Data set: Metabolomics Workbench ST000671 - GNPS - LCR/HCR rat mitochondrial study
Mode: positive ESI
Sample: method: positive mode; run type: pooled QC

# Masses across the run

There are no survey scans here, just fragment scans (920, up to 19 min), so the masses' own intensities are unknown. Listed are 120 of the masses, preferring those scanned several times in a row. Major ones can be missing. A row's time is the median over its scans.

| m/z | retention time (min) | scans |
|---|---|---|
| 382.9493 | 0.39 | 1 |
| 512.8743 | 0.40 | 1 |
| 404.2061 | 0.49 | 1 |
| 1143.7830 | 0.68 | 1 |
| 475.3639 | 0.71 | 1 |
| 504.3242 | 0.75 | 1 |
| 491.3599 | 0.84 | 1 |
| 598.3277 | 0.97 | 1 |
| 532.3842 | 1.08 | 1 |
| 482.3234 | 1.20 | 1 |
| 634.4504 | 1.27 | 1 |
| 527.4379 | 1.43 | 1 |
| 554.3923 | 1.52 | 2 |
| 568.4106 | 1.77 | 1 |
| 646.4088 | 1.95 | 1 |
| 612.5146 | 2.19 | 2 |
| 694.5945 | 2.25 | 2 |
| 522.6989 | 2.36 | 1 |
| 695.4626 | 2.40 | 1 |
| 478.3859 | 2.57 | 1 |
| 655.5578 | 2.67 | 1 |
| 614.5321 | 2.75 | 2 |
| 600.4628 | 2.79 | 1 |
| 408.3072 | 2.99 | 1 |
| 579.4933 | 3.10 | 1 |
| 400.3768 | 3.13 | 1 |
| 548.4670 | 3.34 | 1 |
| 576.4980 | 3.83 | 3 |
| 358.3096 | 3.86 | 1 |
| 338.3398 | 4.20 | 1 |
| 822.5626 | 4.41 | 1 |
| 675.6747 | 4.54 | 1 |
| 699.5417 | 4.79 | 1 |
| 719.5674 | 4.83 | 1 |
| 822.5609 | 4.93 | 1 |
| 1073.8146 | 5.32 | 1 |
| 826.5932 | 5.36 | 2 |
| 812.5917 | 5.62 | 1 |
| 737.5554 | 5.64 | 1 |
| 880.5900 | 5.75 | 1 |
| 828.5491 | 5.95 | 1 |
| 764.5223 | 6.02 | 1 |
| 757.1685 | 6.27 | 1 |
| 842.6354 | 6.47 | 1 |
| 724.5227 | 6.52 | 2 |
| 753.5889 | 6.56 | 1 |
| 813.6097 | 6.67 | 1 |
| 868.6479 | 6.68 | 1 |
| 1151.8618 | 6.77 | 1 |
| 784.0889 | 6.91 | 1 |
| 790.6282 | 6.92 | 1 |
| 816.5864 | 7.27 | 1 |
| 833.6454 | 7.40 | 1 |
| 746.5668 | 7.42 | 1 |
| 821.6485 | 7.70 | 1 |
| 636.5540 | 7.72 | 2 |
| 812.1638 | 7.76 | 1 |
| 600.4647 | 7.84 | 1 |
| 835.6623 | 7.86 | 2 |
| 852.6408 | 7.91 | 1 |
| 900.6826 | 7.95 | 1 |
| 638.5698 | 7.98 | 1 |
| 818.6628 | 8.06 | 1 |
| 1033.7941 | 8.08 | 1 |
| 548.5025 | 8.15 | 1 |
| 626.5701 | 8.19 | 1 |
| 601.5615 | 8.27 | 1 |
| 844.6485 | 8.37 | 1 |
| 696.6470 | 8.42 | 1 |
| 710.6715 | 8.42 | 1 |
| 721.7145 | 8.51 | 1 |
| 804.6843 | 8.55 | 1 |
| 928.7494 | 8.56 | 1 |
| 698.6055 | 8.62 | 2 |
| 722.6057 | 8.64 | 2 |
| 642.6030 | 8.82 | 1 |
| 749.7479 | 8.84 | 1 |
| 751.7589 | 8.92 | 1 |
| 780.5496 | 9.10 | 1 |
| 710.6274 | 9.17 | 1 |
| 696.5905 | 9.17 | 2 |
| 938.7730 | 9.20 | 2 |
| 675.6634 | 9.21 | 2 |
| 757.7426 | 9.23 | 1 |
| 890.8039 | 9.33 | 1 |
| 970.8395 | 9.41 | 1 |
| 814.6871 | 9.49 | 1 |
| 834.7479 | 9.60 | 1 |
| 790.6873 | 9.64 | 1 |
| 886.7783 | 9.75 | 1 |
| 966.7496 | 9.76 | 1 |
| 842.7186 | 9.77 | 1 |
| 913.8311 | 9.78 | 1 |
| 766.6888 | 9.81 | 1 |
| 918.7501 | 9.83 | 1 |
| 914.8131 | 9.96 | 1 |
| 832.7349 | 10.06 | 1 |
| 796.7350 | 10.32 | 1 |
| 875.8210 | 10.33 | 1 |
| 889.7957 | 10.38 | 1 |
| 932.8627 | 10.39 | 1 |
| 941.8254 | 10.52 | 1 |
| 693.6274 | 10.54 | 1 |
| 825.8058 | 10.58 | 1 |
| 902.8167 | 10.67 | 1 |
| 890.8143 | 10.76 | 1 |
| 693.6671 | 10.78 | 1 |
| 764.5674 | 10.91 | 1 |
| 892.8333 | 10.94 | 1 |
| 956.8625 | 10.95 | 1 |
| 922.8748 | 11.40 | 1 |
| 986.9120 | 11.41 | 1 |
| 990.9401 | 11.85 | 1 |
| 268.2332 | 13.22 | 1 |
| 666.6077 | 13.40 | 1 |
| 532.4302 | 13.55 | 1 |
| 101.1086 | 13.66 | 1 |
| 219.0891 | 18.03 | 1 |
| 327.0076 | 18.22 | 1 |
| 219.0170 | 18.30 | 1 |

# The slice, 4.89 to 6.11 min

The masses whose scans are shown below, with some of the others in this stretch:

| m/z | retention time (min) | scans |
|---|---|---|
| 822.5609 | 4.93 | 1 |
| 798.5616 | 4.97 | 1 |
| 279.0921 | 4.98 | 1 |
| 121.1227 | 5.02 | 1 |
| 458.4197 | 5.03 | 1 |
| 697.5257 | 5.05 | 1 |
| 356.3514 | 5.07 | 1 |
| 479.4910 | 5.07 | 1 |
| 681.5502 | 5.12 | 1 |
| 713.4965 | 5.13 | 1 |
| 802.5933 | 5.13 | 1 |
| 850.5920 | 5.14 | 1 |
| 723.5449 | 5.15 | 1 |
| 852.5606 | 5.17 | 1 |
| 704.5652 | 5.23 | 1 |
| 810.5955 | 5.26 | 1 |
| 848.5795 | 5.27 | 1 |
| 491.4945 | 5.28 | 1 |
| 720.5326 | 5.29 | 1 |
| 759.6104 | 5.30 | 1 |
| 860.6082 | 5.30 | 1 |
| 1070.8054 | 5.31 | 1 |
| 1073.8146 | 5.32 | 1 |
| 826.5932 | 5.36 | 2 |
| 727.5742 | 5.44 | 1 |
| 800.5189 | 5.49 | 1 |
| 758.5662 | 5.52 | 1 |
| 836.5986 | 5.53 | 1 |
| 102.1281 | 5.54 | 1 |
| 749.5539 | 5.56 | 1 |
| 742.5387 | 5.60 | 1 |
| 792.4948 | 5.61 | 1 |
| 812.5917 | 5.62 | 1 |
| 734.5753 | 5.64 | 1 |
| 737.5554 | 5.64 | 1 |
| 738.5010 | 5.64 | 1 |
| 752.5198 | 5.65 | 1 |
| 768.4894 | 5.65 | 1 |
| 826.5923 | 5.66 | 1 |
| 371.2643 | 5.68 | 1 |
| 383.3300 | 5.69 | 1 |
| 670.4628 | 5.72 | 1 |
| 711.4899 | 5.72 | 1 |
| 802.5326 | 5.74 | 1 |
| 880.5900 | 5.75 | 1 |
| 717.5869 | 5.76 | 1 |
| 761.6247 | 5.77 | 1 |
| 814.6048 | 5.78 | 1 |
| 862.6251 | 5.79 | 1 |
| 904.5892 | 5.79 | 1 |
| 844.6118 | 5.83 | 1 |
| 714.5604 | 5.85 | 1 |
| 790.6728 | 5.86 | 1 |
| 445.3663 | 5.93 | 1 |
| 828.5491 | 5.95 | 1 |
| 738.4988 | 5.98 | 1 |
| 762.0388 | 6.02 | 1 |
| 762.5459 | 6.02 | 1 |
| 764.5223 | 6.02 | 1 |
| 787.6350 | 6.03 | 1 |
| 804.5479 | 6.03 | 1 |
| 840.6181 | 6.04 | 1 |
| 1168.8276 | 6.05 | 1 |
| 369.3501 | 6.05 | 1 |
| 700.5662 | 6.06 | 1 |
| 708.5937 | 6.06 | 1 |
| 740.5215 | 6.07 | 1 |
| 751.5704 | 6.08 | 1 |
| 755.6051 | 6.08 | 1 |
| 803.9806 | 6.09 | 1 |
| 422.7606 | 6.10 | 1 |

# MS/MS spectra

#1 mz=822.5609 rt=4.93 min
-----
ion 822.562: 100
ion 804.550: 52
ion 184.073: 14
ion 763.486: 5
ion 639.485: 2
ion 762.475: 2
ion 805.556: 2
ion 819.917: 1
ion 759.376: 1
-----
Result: Probably PC 38:6;O, C46H80NO9P, as [M+H]+.
Peaks:
- 822.562 C46H81NO9P+ precursor
- 804.550 C46H79NO8P+ (loss of H2O)
- 763.486 C43H72O9P+ (loss of C3H9N)
- 184.073 C5H15NO4P+

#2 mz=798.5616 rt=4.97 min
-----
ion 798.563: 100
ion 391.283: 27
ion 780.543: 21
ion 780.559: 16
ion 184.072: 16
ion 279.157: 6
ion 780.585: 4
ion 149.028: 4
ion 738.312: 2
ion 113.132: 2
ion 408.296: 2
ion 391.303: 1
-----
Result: Likely formula C44H80NO9P ([M+H]+, ion C44H81NO9P+). Class: Glycerophospholipids.
Peaks:
- 798.563 C44H81NO9P+ precursor
- 780.559 C44H79NO8P+ (loss of H2O)
- 391.303 C21H43O6+
- 391.283 C24H39O4+
- 279.157 C16H23O4+
- 113.132 C8H17+

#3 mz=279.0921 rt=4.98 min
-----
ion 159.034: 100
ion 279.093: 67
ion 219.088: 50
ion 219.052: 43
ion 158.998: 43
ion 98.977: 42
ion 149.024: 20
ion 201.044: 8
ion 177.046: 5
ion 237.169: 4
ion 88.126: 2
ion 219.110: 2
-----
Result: Likely metal adduct ion.

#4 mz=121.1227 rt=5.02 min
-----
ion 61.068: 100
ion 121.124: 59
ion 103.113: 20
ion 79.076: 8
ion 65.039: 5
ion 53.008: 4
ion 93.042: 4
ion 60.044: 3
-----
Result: Ion formula probably C6H17O2+. Some main peaks are unassigned, so the spectrum may be mixed.

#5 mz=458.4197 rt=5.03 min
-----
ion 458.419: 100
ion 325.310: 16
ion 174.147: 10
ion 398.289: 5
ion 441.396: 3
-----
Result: Ion formula probably C27H56NO4+. Class: Fatty Acyls.
Peaks:
- 458.419 C27H56NO4+ precursor
- 441.396 C27H53O4+ (loss of NH3)
- 325.310 C21H41O2+

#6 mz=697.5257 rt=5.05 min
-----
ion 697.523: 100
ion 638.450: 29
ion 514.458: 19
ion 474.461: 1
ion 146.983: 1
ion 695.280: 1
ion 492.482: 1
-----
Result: [M+Na]+ of SM 32:1;O2, C37H75N2O6P.
Peaks:
- 697.523 C37H75N2NaO6P+ precursor
- 638.450 C34H66NNaO6P+ (loss of C3H9N)
- 514.458 C32H61NNaO2+

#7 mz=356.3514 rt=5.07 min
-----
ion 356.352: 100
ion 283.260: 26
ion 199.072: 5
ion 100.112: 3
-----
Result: Likely formula C22H45NO2 ([M+H]+, ion C22H46NO2+).

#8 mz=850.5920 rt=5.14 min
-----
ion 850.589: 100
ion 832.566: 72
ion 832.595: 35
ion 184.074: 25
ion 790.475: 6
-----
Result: Probably PC 40:6;O, C48H84NO9P, as [M+H]+. This scan alone may not settle the call.
Peaks:
- 850.589 C48H85NO9P+ precursor
- 832.566 C48H81O9P+•
- 184.074 C5H15NO4P+

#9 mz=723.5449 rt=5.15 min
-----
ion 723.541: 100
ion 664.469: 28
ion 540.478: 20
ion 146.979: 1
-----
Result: A weak lead: SM 34:2;O2, C39H77N2O6P, [M+Na]+.
Peaks:
- 723.541 C39H77N2NaO6P+ precursor
- 664.469 C36H68NNaO6P+ (loss of C3H9N)

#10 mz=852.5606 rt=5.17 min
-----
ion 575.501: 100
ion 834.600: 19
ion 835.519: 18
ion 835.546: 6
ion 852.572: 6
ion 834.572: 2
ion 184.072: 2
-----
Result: Lipid: PI 34:2 (C43H79O13P, [M+NH4]+).
Peaks:
- 575.501 C37H67O4+

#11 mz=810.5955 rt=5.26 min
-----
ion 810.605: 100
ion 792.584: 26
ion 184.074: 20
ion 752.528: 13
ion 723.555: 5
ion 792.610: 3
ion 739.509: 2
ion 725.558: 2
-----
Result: Lipid: PC 38:4 (C46H84NO8P, [M+H]+).
Peaks:
- 810.605 C46H85NO8P+ precursor
- 752.528 C42H75NO8P+ (loss of C4H10)
- 184.074 C5H15NO4P+

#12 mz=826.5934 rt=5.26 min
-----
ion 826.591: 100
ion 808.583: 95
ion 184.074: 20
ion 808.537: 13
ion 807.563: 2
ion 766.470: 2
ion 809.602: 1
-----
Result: A weak lead: PC 38:4;O, C46H84NO9P, [M+H]+. This scan alone may not settle the call.
Peaks:
- 826.591 C46H85NO9P+ precursor
- 808.583 C46H83NO8P+ (loss of H2O)
- 184.074 C5H15NO4P+

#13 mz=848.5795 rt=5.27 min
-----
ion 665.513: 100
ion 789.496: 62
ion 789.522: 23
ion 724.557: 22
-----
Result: A weak lead: PC 38:4;O, C46H84NO9P, [M+Na]+. Another ion of the same compound would help confirm this.
Peaks:
- 724.557 C40H80NNaO6P+

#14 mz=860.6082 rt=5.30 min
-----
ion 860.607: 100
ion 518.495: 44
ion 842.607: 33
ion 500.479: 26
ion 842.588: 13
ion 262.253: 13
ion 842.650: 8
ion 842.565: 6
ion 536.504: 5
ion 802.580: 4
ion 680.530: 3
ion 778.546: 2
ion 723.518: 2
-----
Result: A weak lead: Hex2Cer 34:2;O2, C46H85NO13, [M+H]+.
Peaks:
- 860.607 C46H86NO13+ precursor
- 778.546 C44H76NO10+
- 536.504 C34H66NO3+
- 518.495 C34H64NO2+
- 262.253 C18H32N+

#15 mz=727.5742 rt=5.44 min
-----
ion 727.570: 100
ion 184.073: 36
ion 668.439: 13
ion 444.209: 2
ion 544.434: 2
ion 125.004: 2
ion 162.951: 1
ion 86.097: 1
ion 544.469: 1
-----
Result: Fragments are those of a sphingomyelin. Mass fits SM 36:3;O2, C41H79N2O6P, as [M+H]+. Only the total of carbons and double bonds is known.
Peaks:
- 727.570 C41H80N2O6P+ precursor
- 184.073 C5H15NO4P+

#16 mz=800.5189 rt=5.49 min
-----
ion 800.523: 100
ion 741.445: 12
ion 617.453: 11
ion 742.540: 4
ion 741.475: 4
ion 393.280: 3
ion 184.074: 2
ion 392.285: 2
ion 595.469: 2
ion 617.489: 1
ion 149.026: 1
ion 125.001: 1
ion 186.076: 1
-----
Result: A weak lead: PC 36:6, C44H76NO8P, [M+Na]+.
Peaks:
- 800.523 C44H76NNaO8P+ precursor
- 741.475 C41H69NNaO7P+•
- 741.445 C41H67NaO8P+ (loss of C3H9N)
- 393.280 C27H37O2+

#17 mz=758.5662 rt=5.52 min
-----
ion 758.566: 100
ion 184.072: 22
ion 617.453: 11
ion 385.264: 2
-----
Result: Composition C42H81NO8P+; not identified further.

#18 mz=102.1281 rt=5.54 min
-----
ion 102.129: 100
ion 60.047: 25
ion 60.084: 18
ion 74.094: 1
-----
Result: Ion formula probably C6H16N+.

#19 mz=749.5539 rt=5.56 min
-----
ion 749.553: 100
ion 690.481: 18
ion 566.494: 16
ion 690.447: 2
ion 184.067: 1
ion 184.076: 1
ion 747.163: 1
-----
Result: Likely formula C41H79N2O6P ([M+Na]+, ion C41H79N2NaO6P+).
Peaks:
- 749.553 C41H79N2NaO6P+ precursor
- 690.481 C38H70NNaO6P+ (loss of C3H9N)
- 184.076 C12H10NO+

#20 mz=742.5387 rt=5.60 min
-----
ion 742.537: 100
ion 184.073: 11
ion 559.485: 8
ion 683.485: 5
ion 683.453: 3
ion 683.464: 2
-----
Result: Ion formula probably C41H77NO8P+.
Peaks:
- 742.537 C41H77NO8P+ precursor
- 683.485 C38H70NO7P+•
- 683.464 C38H68O8P+ (loss of C3H9N)
- 184.073 C5H15NO4P+

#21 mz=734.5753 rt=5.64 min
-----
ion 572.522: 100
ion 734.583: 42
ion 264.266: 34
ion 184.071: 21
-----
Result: Ion formula probably C40H80NO10+.
Peaks:
- 734.583 C40H80NO10+ precursor
- 572.522 C34H70NO5+

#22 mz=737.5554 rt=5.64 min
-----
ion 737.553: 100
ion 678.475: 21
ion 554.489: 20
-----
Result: Composition C40H79N2NaO6P+; not identified further.

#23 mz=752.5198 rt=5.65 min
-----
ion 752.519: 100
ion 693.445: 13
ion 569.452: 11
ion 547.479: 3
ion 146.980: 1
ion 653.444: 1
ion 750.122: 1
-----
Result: Likely formula C40H76NO8P ([M+Na]+, ion C40H76NNaO8P+). Class: Glycerophospholipids.
Peaks:
- 752.519 C40H76NNaO8P+ precursor
- 693.445 C37H67NaO8P+ (loss of C3H9N)

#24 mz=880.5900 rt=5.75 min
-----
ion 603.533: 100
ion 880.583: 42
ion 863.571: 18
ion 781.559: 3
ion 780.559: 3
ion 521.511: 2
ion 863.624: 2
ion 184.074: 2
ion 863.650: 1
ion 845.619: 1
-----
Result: Lipid: PI 36:2 (C45H83O13P, [M+NH4]+).
Peaks:
- 880.583 C45H87NO13P+ precursor
- 863.571 C45H84O13P+ (loss of NH3)
- 603.533 C39H71O4+

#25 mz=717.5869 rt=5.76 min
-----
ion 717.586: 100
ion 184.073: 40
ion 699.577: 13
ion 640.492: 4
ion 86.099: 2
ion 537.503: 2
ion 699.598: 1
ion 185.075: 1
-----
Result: SM 35:1;O2, C40H81N2O6P, [M+H]+; sphingomyelin by its class-specific fragments.
Peaks:
- 717.586 C40H82N2O6P+ precursor
- 699.577 C40H80N2O5P+ (loss of H2O)
- 184.073 C5H15NO4P+

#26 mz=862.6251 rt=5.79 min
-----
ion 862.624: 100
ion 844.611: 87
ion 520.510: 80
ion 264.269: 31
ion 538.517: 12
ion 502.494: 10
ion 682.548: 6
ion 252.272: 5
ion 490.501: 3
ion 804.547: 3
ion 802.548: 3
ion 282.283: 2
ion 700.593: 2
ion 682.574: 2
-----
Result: A weak lead: Hex2Cer 34:1;O2, C46H87NO13, [M+H]+.
Peaks:
- 862.624 C46H88NO13+ precursor
- 844.611 C46H86NO12+ (loss of H2O)
- 804.547 C42H78NO13+ (loss of C4H10)
- 682.548 C36H76NO10+
- 538.517 C34H68NO3+
- 520.510 C34H66NO2+
- 490.501 C33H64NO+
- 264.269 C18H34N+

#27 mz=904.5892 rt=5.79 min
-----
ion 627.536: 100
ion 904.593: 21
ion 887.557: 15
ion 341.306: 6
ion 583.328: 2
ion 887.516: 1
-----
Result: Lipid: PI 38:4 (C47H83O13P, [M+NH4]+). Sum composition; the individual chains are not resolved.
Peaks:
- 904.593 C47H87NO13P+ precursor
- 627.536 C41H71O4+
- 341.306 C21H41O3+

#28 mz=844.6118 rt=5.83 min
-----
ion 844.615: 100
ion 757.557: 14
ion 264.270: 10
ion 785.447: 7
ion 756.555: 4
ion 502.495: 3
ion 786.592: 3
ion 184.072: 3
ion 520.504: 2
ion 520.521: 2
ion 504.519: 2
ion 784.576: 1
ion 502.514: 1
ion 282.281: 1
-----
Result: Elutes with scan 26, and the two masses fit one molecule, C46H87NO13, as [M+H]+ there and [M+H-H2O]+ here. The ion is then C46H86NO12+.

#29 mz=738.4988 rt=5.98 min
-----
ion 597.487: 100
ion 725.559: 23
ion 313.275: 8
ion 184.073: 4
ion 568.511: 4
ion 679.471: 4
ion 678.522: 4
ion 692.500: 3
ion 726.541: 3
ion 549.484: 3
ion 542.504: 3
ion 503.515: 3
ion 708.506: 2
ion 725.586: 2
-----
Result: Composition C41H73NO8P+; not identified further. Class: Glycerophospholipids.
Peaks:
- 597.487 C39H65O4+
- 313.275 C19H37O3+
- 184.073 C5H15NO4P+

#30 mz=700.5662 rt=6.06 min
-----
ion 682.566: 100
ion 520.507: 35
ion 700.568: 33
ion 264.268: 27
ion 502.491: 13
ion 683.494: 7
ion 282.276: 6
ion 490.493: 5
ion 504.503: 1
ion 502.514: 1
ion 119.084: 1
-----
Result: Level 3: C40H77NO8 | [M+H]+ | HexCer 18:1;O2/16:0 or isomer. Double-bond positions are not determined.
Peaks:
- 700.568 C40H78NO8+ precursor
- 682.566 C40H76NO7+ (loss of H2O)
- 520.507 C34H66NO2+
- 264.268 C18H34N+

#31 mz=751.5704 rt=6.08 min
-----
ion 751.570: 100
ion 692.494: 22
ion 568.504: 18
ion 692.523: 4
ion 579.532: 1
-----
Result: [M+Na]+ of SM 36:2;O2, C41H81N2O6P.
Peaks:
- 751.570 C41H81N2NaO6P+ precursor
- 692.494 C38H72NNaO6P+ (loss of C3H9N)

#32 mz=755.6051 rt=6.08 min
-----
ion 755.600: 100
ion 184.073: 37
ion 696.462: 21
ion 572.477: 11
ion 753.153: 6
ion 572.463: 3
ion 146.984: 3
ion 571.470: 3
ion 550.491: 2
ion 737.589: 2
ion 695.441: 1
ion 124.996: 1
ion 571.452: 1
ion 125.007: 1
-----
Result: Likely formula C43H83N2O6P ([M+H]+, ion C43H84N2O6P+).

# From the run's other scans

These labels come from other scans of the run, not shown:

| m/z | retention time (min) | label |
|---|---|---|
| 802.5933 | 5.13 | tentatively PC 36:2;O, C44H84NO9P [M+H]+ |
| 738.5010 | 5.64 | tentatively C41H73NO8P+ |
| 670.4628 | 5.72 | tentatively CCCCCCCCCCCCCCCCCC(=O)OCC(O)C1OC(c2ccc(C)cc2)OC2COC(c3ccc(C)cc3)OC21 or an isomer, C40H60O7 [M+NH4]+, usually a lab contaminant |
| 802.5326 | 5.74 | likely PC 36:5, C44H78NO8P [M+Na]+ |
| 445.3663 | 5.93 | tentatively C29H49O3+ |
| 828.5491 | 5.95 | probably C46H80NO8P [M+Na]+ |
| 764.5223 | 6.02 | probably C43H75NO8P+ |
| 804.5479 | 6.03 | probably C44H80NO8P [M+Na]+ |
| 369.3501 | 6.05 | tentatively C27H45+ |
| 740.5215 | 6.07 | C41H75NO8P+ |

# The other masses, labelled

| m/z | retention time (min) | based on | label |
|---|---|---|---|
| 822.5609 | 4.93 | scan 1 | likely PC 38:6;O, C46H80NO9P [M+H]+ |
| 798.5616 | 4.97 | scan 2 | probably C44H80NO9P [M+H]+ |
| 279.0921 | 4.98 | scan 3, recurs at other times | probably a metal adduct ion (perhaps background, or a peak's tail) |
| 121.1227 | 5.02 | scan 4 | tentatively C6H17O2+ (the spectrum may be mixed) |
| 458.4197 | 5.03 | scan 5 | tentatively C27H56NO4+ |
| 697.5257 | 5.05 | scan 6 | SM 32:1;O2, C37H75N2O6P [M+Na]+ |
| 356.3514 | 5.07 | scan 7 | probably C22H45NO2 [M+H]+ |
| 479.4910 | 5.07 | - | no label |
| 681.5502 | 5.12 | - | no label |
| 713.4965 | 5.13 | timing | probably [M+K]+ of the molecule that gives 697.5257 (SM 32:1;O2) |
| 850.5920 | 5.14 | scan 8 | likely PC 40:6;O, C48H84NO9P [M+H]+ |
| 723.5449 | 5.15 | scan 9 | tentatively SM 34:2;O2, C39H77N2O6P [M+Na]+ |
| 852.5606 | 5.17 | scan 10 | PI 34:2, C43H79O13P [M+NH4]+ |
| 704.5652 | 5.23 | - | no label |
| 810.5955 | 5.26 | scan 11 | PC 38:4, C46H84NO8P [M+H]+ |
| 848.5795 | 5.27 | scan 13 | tentatively PC 38:4;O, C46H84NO9P [M+Na]+ |
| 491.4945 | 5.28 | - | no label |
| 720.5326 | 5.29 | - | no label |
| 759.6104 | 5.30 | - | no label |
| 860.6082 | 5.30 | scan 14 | tentatively Hex2Cer 34:2;O2, C46H85NO13 [M+H]+ |
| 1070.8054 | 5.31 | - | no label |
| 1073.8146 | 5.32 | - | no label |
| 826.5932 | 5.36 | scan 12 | tentatively PC 38:4;O, C46H84NO9P [M+H]+ |
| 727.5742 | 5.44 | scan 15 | SM 36:3;O2, C41H79N2O6P [M+H]+ |
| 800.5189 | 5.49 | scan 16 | tentatively PC 36:6, C44H76NO8P [M+Na]+ |
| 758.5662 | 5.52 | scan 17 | probably C42H81NO8P+ |
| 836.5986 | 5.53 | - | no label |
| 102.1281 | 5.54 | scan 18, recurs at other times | tentatively C6H16N+ (perhaps background, or a peak's tail) |
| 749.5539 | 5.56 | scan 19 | probably C41H79N2O6P [M+Na]+ |
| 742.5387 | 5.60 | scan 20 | tentatively C41H77NO8P+ |
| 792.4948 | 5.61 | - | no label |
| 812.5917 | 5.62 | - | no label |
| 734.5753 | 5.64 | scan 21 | tentatively C40H80NO10+ |
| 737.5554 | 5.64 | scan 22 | probably C40H79N2NaO6P+ |
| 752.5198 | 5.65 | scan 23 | probably C40H76NO8P [M+Na]+ |
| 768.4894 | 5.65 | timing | probably [M+K]+ of the molecule that gives 752.5198 (C40H76NO8P) |
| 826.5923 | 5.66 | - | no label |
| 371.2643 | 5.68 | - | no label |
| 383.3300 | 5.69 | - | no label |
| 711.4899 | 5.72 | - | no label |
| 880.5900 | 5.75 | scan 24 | PI 36:2, C45H83O13P [M+NH4]+ |
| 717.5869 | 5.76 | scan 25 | SM 35:1;O2, C40H81N2O6P [M+H]+ |
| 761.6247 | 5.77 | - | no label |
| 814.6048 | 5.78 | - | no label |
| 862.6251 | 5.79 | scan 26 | tentatively Hex2Cer 34:1;O2, C46H87NO13 [M+H]+ |
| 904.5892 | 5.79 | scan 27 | PI 38:4, C47H83O13P [M+NH4]+ |
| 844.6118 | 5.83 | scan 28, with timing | probably [M+H-H2O]+ of the molecule that gives 862.6251 (tentatively Hex2Cer 34:1;O2) |
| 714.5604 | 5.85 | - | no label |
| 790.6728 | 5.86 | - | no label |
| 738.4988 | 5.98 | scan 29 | C41H73NO8P+ |
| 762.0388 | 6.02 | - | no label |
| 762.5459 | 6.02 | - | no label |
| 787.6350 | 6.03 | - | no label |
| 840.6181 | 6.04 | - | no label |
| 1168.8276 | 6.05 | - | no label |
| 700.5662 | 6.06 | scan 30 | tentatively HexCer 18:1;O2/16:0 or an isomer, C40H77NO8 [M+H]+ |
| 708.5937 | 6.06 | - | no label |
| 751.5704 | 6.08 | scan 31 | SM 36:2;O2, C41H81N2O6P [M+Na]+ |
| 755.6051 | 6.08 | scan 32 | probably C43H83N2O6P [M+H]+ |
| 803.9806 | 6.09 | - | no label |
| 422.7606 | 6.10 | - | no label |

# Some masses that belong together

- At 5.05 min, 2 masses probably come from one molecule, SM 32:1;O2 (C37H75N2O6P): 697.5257 [M+Na]+ and 713.4965 [M+K]+.
- At 5.65 min, 2 masses probably come from one molecule, C40H76NO8P: 752.5198 [M+Na]+ and 768.4894 [M+K]+.
- At 5.79 min, 2 masses probably come from one molecule, tentatively Hex2Cer 34:1;O2 (C46H87NO13): 862.6251 [M+H]+ and 844.6118 [M+H-H2O]+.